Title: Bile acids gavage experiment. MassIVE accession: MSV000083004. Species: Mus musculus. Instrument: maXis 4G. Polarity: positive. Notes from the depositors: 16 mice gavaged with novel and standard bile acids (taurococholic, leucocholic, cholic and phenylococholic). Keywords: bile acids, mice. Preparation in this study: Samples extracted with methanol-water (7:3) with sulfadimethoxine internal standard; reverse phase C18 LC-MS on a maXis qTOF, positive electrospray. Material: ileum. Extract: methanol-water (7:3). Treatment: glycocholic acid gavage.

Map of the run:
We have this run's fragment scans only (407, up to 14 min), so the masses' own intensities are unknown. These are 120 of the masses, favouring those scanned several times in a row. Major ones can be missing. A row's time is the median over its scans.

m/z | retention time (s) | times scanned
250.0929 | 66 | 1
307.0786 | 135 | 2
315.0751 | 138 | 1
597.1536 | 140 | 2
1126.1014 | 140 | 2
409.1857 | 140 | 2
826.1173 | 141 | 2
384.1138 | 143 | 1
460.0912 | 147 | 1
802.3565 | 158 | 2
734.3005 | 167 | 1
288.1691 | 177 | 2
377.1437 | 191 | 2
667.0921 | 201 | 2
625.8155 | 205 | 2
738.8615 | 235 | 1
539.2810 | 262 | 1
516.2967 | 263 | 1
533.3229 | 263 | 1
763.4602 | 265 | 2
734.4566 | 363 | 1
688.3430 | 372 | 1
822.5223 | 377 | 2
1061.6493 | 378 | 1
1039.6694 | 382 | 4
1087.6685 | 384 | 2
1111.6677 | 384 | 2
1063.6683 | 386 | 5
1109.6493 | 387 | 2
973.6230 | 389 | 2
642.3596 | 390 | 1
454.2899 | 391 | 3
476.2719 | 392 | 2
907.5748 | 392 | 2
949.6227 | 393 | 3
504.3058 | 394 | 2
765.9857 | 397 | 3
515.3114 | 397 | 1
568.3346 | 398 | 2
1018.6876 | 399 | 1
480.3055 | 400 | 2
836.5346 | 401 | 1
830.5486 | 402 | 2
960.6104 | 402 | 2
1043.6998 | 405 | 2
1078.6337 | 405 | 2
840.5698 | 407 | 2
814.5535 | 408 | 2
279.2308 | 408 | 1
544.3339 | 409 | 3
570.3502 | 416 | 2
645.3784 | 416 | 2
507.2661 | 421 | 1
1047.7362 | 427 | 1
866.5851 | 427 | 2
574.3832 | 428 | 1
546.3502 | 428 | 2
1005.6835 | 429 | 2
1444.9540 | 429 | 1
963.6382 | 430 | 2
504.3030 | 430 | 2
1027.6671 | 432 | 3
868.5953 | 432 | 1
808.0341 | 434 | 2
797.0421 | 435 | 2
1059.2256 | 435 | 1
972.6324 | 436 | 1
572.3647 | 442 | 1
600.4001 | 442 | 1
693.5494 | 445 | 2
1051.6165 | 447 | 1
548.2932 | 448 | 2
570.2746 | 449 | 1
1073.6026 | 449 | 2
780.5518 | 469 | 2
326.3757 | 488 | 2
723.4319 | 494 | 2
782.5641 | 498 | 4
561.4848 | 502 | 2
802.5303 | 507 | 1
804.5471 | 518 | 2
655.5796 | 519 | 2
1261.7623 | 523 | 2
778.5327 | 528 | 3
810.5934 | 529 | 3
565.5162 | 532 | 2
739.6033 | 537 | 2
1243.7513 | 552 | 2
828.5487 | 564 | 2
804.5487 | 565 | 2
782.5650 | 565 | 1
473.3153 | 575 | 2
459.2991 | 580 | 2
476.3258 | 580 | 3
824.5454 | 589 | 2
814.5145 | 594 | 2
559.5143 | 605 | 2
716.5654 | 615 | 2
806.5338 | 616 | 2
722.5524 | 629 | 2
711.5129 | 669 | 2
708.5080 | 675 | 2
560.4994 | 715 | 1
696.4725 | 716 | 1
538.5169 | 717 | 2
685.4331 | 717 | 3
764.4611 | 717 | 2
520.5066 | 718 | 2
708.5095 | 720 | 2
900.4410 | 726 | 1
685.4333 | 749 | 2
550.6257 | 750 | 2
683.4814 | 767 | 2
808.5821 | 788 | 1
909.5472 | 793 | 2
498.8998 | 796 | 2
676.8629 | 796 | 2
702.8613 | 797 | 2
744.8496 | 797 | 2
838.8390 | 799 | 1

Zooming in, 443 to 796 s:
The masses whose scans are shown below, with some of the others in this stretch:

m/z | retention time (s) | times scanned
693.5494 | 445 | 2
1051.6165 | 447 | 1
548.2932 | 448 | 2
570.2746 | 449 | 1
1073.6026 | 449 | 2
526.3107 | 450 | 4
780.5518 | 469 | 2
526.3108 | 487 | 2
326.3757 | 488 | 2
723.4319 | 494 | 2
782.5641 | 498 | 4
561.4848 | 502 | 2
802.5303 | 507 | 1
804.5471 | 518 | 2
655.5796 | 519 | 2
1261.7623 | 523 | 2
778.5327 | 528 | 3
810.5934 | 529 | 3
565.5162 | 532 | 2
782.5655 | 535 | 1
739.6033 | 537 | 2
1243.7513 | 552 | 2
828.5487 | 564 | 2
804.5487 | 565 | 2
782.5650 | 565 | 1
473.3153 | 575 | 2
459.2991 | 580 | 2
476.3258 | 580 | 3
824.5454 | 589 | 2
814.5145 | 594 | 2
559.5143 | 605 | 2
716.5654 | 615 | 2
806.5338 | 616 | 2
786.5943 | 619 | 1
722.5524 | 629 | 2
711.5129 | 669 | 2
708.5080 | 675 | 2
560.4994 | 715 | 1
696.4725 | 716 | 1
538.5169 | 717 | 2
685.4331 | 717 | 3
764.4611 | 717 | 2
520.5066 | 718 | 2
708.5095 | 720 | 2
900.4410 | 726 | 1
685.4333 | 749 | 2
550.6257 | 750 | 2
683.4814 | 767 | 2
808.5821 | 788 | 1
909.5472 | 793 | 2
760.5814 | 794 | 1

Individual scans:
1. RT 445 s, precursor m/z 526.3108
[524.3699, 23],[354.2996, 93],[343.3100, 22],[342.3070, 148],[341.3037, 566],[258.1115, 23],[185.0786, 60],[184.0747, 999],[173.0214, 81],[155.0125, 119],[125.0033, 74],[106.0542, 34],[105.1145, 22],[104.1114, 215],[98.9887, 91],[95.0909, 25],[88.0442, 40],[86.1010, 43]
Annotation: Assigned product ions: 354.2996 C21H40NO3+, 341.3037 C21H41O3+, 184.0747 C5H15NO4P+. Tentatively the lipid LPS 18:0 (C24H48NO9P, [M+H]+).

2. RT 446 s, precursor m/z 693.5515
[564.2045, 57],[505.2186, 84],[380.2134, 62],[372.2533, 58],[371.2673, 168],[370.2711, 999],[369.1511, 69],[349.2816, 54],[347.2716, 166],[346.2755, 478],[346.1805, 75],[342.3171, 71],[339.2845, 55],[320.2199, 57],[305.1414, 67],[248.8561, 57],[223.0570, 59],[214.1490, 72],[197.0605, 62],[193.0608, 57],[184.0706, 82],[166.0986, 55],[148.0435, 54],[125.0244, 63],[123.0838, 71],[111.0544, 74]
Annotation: Ranked ion formulas (unconfirmed): C37H78N2O7P+ 0.16. By mass alone: 125.0244 C6H5O3+.

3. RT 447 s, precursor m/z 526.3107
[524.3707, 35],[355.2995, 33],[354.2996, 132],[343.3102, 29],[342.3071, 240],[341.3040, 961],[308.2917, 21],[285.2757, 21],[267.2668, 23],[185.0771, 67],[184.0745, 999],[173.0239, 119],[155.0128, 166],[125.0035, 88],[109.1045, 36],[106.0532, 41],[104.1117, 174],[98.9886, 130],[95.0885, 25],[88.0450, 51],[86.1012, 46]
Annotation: Assigned product ions: 354.2996 C21H40NO3+, 341.3040 C21H41O3+, 184.0745 C5H15NO4P+. Tentatively the lipid LPS 18:0 (C24H48NO9P, [M+H]+).

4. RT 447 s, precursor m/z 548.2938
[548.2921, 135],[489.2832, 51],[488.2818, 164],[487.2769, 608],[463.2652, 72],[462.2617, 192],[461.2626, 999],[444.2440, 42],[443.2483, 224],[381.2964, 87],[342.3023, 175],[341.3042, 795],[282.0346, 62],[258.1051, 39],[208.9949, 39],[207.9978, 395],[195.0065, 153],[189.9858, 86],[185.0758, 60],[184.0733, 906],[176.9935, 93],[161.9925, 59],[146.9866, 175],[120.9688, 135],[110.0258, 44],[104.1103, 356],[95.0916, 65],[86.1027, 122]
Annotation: Appears at about the same time as scan 1, and together they fit one molecule, C24H48NO9P, as [M+H]+ there and [M+Na]+ here. That would make the ion C24H48NNaO9P+.

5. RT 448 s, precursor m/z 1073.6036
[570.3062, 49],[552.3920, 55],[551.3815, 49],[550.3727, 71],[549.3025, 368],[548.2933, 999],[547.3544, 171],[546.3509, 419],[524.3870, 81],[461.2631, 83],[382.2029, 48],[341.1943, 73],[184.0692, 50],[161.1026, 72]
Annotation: Appears at about the same time as scan 1, and the two masses fit one molecule, C24H48NO9P, as [M+H]+ there and [2M+Na]+ here. So this ion is probably C48H96N2NaO18P2+.

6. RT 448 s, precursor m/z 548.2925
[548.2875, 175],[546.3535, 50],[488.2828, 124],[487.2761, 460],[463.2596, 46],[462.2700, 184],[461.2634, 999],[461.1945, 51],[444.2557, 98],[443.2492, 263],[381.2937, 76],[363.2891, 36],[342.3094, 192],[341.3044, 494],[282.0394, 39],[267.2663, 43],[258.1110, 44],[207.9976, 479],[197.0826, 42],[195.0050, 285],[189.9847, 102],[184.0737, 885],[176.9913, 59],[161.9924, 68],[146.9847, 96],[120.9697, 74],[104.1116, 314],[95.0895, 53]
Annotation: Appears at about the same time as scan 1, and the two masses fit one molecule, C24H48NO9P, as [M+H]+ there and [M+Na]+ here. Assigned ions: 461.2634 C21H43NaO7P+, 341.3044 C21H41O3+, 207.9976 C3H8NNaO6P+, 146.9847 C4H4O4P+. Tentatively the lipid LPS 18:0 (C24H48NO9P, [M+Na]+).

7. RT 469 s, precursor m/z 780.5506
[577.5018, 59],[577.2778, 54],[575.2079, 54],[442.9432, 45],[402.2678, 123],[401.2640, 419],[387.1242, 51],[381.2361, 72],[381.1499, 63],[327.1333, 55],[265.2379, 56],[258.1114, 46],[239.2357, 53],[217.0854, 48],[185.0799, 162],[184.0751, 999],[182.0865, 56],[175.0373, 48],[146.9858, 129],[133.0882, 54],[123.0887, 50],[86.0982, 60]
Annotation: Ion C44H79NO8P+, likely [M+H]+ of C44H78NO8P; structure open. Likely class: Glycerophospholipids.

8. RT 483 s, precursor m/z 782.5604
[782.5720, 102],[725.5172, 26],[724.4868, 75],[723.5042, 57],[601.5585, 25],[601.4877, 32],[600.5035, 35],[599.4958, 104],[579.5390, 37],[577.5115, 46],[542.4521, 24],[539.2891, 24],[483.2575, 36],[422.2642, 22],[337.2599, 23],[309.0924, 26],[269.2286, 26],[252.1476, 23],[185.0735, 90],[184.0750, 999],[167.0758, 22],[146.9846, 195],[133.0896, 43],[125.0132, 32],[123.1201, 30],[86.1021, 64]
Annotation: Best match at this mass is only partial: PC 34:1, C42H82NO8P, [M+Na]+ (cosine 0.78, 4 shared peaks).

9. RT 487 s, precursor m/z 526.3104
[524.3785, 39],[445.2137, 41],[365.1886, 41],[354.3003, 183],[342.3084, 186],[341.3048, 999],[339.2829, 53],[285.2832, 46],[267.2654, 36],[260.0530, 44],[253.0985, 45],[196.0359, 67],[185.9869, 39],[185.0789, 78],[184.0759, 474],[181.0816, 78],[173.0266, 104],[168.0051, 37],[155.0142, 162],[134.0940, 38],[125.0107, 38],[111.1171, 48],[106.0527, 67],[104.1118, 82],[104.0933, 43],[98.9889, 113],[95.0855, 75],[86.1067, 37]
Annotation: Fragments: 354.3003 C21H40NO3+, 341.3048 C21H41O3+, 253.0985 C13H18O3P+, 184.0759 C12H10NO+, 111.1171 C8H15+, 95.0855 C7H11+. Tentatively the lipid LPS 18:0 (C24H48NO9P, [M+H]+).

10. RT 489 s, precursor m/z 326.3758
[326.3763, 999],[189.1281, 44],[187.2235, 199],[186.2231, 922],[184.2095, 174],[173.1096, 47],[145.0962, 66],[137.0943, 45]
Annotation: [M]+ of C22H48N; probably Didecyl-dimethylammonium, CCCCCCCCCC[N+](C)(C)CCCCCCCCCC or a near isomer. This scan alone may not settle the call.
Chance of each structure for C22H48N [M]+: Didecyl-dimethylammonium, CCCCCCCCCC[N+](C)(C)CCCCCCCCCC, p=0.36 | other, p=0.64

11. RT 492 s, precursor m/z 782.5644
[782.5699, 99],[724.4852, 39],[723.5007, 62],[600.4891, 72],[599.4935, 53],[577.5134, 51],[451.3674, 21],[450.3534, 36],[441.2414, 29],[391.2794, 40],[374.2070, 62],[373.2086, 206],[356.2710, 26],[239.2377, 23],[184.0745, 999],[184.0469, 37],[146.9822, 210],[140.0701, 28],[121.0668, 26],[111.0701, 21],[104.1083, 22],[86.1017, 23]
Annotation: Fragment formulas: 723.5007 C41H72O8P+, 184.0745 C5H15NO4P+. Ion C44H81NO8P+, likely [M+H]+ of C44H80NO8P; structure open. Likely class: Glycerophospholipids.

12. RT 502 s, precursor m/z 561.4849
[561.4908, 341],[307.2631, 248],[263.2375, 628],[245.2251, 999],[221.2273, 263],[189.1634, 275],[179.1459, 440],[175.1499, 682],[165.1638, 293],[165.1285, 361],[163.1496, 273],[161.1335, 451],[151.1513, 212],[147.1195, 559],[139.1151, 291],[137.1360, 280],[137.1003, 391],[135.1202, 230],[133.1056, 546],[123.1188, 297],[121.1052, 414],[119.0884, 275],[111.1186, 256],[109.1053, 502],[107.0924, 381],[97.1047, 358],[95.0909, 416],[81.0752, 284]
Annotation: The ion is C36H65O4+. This scan alone may not settle the call. Some main peaks are unassigned, so the spectrum may be mixed.

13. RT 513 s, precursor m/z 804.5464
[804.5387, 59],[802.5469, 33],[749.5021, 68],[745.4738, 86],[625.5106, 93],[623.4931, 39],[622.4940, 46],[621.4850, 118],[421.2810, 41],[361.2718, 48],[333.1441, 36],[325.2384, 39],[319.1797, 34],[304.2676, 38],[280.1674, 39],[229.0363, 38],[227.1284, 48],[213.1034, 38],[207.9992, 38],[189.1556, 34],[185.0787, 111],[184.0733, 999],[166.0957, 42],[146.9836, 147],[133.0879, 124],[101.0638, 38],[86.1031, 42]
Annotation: Likely the lipid PC 38:7 (C46H78NO8P, [M+H]+).

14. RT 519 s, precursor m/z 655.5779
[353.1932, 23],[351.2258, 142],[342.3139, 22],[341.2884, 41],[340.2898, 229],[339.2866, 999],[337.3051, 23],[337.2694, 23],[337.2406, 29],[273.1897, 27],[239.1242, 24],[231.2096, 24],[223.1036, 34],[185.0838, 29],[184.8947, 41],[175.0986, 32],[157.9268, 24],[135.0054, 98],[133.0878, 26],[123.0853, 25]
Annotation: Ion formula probably C38H80NaO6+. This scan alone may not settle the call.

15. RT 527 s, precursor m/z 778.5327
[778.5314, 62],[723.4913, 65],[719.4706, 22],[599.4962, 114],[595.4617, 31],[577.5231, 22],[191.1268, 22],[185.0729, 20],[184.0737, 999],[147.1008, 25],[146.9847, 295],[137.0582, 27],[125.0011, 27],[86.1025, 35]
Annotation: Assigned product ions: 184.0737 C5H15NO4P+, 146.9847 C4H4O4P+. Ion C44H77NO8P+, likely [M+H]+ of C44H76NO8P; structure open. Likely class: Glycerophospholipids.

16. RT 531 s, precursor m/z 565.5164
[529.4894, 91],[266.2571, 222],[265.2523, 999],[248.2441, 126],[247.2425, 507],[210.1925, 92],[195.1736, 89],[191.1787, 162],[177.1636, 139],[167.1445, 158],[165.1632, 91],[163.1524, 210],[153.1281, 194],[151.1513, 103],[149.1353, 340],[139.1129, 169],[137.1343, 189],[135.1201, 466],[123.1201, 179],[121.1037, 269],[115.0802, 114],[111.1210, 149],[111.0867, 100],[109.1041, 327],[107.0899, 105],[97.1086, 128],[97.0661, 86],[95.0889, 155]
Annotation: The ion is C36H69O4+. This scan alone may not settle the call. Some main peaks are unassigned, so the spectrum may be mixed.

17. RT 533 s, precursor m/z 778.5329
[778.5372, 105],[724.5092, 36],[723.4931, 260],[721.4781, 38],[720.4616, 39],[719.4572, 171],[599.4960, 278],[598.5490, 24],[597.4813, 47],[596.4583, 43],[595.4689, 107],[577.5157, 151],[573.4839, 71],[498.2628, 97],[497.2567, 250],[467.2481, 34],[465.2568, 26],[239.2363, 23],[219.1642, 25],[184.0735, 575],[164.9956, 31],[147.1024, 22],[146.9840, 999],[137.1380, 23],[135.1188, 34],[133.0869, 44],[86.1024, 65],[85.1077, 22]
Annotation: [M+H]+ of PC 36:6, C44H76NO8P. This scan alone may not settle the call.

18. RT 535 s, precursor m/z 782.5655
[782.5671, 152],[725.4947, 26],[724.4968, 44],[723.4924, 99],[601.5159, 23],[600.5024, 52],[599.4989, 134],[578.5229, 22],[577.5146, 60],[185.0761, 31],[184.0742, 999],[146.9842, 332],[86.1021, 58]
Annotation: Assigned product ions: 723.4924 C39H73NaO8P+, 146.9842 C4H4O4P+. The ion is C42H82NNaO8P+. Likely class: Glycerophospholipids.

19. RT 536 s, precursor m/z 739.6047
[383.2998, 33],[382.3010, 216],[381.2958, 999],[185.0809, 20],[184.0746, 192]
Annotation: The ion is C42H84NaO8+. This scan alone may not settle the call.

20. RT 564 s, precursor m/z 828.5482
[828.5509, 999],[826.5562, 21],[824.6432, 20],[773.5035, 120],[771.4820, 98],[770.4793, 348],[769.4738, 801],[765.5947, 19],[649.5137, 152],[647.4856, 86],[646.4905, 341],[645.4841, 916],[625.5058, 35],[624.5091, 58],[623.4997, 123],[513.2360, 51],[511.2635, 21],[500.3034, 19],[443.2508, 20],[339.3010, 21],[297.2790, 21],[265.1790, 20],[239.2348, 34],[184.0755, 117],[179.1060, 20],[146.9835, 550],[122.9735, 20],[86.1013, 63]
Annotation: Fragment formulas: 513.2360 C27H39NaO6P+, 184.0755 C12H10NO+, 146.9835 C4H4O4P+. The ion is C46H80NNaO8P+. Likely class: Glycerophospholipids.

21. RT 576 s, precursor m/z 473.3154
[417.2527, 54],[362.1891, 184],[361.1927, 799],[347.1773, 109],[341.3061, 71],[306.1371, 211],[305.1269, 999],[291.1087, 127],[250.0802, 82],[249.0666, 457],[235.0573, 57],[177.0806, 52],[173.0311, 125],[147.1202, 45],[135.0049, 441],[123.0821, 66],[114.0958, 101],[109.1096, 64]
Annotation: Ion formula probably C29H46O3P+. Another ion of the same compound would help confirm this. Some main peaks are unassigned, so the spectrum may be mixed.

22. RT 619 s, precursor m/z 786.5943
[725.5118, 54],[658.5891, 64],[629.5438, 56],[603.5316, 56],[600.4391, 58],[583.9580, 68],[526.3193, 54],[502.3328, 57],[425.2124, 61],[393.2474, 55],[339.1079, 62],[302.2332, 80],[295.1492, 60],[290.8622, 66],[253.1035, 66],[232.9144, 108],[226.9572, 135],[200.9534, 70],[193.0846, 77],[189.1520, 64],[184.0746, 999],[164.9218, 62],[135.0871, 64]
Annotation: Fragment formulas: 658.5891 C39H81NO4P+, 302.2332 C16H32NO4+, 295.1492 C23H19+, 184.0746 C5H15NO4P+. [M+H]+ of PC 36:2, C44H84NO8P (rule-based lipid annotation). Only the total of carbons and double bonds is known.

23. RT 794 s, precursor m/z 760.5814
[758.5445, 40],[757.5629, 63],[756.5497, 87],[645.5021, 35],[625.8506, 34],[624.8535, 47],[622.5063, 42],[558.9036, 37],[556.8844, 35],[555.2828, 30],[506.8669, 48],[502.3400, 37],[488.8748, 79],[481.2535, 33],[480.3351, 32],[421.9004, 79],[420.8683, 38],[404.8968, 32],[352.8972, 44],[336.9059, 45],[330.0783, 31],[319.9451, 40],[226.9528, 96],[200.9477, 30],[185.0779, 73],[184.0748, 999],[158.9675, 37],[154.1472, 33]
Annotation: PC 34:1, C42H82NO8P, [M+H]+; phosphatidylcholine by its class-specific fragments.

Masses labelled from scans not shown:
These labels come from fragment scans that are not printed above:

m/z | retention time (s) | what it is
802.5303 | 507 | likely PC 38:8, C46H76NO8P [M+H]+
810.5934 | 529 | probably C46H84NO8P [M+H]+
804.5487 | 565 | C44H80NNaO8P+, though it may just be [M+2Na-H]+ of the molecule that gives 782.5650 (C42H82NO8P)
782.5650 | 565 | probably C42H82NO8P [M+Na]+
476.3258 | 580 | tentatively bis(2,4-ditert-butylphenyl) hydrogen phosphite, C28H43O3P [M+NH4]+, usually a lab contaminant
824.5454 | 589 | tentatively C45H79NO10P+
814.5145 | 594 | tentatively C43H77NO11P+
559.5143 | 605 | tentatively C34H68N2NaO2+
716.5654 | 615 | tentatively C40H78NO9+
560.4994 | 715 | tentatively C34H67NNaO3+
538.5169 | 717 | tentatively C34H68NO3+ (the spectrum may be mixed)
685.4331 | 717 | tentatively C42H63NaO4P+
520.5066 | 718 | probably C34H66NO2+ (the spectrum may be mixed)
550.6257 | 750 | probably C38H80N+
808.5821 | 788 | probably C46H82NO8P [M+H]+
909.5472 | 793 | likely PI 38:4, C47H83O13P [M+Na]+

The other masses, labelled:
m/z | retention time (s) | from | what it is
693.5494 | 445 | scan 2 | not assigned
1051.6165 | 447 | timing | probably [2M+H]+ of the molecule that gives 526.3107 (tentatively LPS 18:0)
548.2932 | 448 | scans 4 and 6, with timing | probably [M+Na]+ of the molecule that gives 526.3107 (tentatively LPS 18:0)
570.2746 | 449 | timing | probably [M+2Na-H]+ of the molecule that gives 526.3107 (tentatively LPS 18:0)
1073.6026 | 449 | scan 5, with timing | probably [2M+Na]+ of the molecule that gives 526.3107 (tentatively LPS 18:0)
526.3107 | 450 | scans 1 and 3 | tentatively LPS 18:0, C24H48NO9P [M+H]+
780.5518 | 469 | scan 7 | probably C44H78NO8P [M+H]+
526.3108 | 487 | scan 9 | tentatively LPS 18:0, C24H48NO9P [M+H]+
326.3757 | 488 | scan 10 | likely Didecyl-dimethylammonium or an isomer, C22H48N [M]+, usually a lab contaminant
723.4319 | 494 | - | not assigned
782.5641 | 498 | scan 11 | probably C44H80NO8P [M+H]+
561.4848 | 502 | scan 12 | probably C36H65O4+ (the spectrum may be mixed)
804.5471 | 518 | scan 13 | likely PC 38:7, C46H78NO8P [M+H]+
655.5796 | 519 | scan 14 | tentatively C38H80NaO6+
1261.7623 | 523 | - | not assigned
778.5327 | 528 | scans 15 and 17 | likely PC 36:6, C44H76NO8P [M+H]+
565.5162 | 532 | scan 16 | probably C36H69O4+ (the spectrum may be mixed)
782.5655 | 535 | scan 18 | C42H82NNaO8P+
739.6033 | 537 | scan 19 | probably C42H84NaO8+
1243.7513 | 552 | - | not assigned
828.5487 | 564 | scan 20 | C46H80NNaO8P+
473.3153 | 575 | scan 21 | tentatively C29H46O3P+ (the spectrum may be mixed)
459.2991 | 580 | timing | probably [M+H]+ of the molecule that gives 476.3258 (C28H43O3P), usually a lab contaminant
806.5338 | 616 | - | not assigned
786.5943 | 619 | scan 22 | PC 36:2, C44H84NO8P [M+H]+
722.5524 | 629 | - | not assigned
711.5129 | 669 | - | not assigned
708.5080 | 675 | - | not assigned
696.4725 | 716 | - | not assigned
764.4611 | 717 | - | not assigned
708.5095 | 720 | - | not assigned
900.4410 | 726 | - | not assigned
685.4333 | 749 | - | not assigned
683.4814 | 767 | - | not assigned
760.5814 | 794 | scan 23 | PC 34:1, C42H82NO8P [M+H]+

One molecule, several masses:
- At 450 s, 5 masses probably come from one molecule, tentatively LPS 18:0 (C24H48NO9P): 526.3107 [M+H]+, 548.2932 [M+Na]+, 570.2746 [M+2Na-H]+, 1051.6165 [2M+H]+ and 1073.6026 [2M+Na]+.
- At 580 s, 2 masses probably come from one molecule, tentatively bis(2,4-ditert-butylphenyl) hydrogen phosphite (C28H43O3P), usually a lab contaminant: 476.3258 [M+NH4]+ and 459.2991 [M+H]+.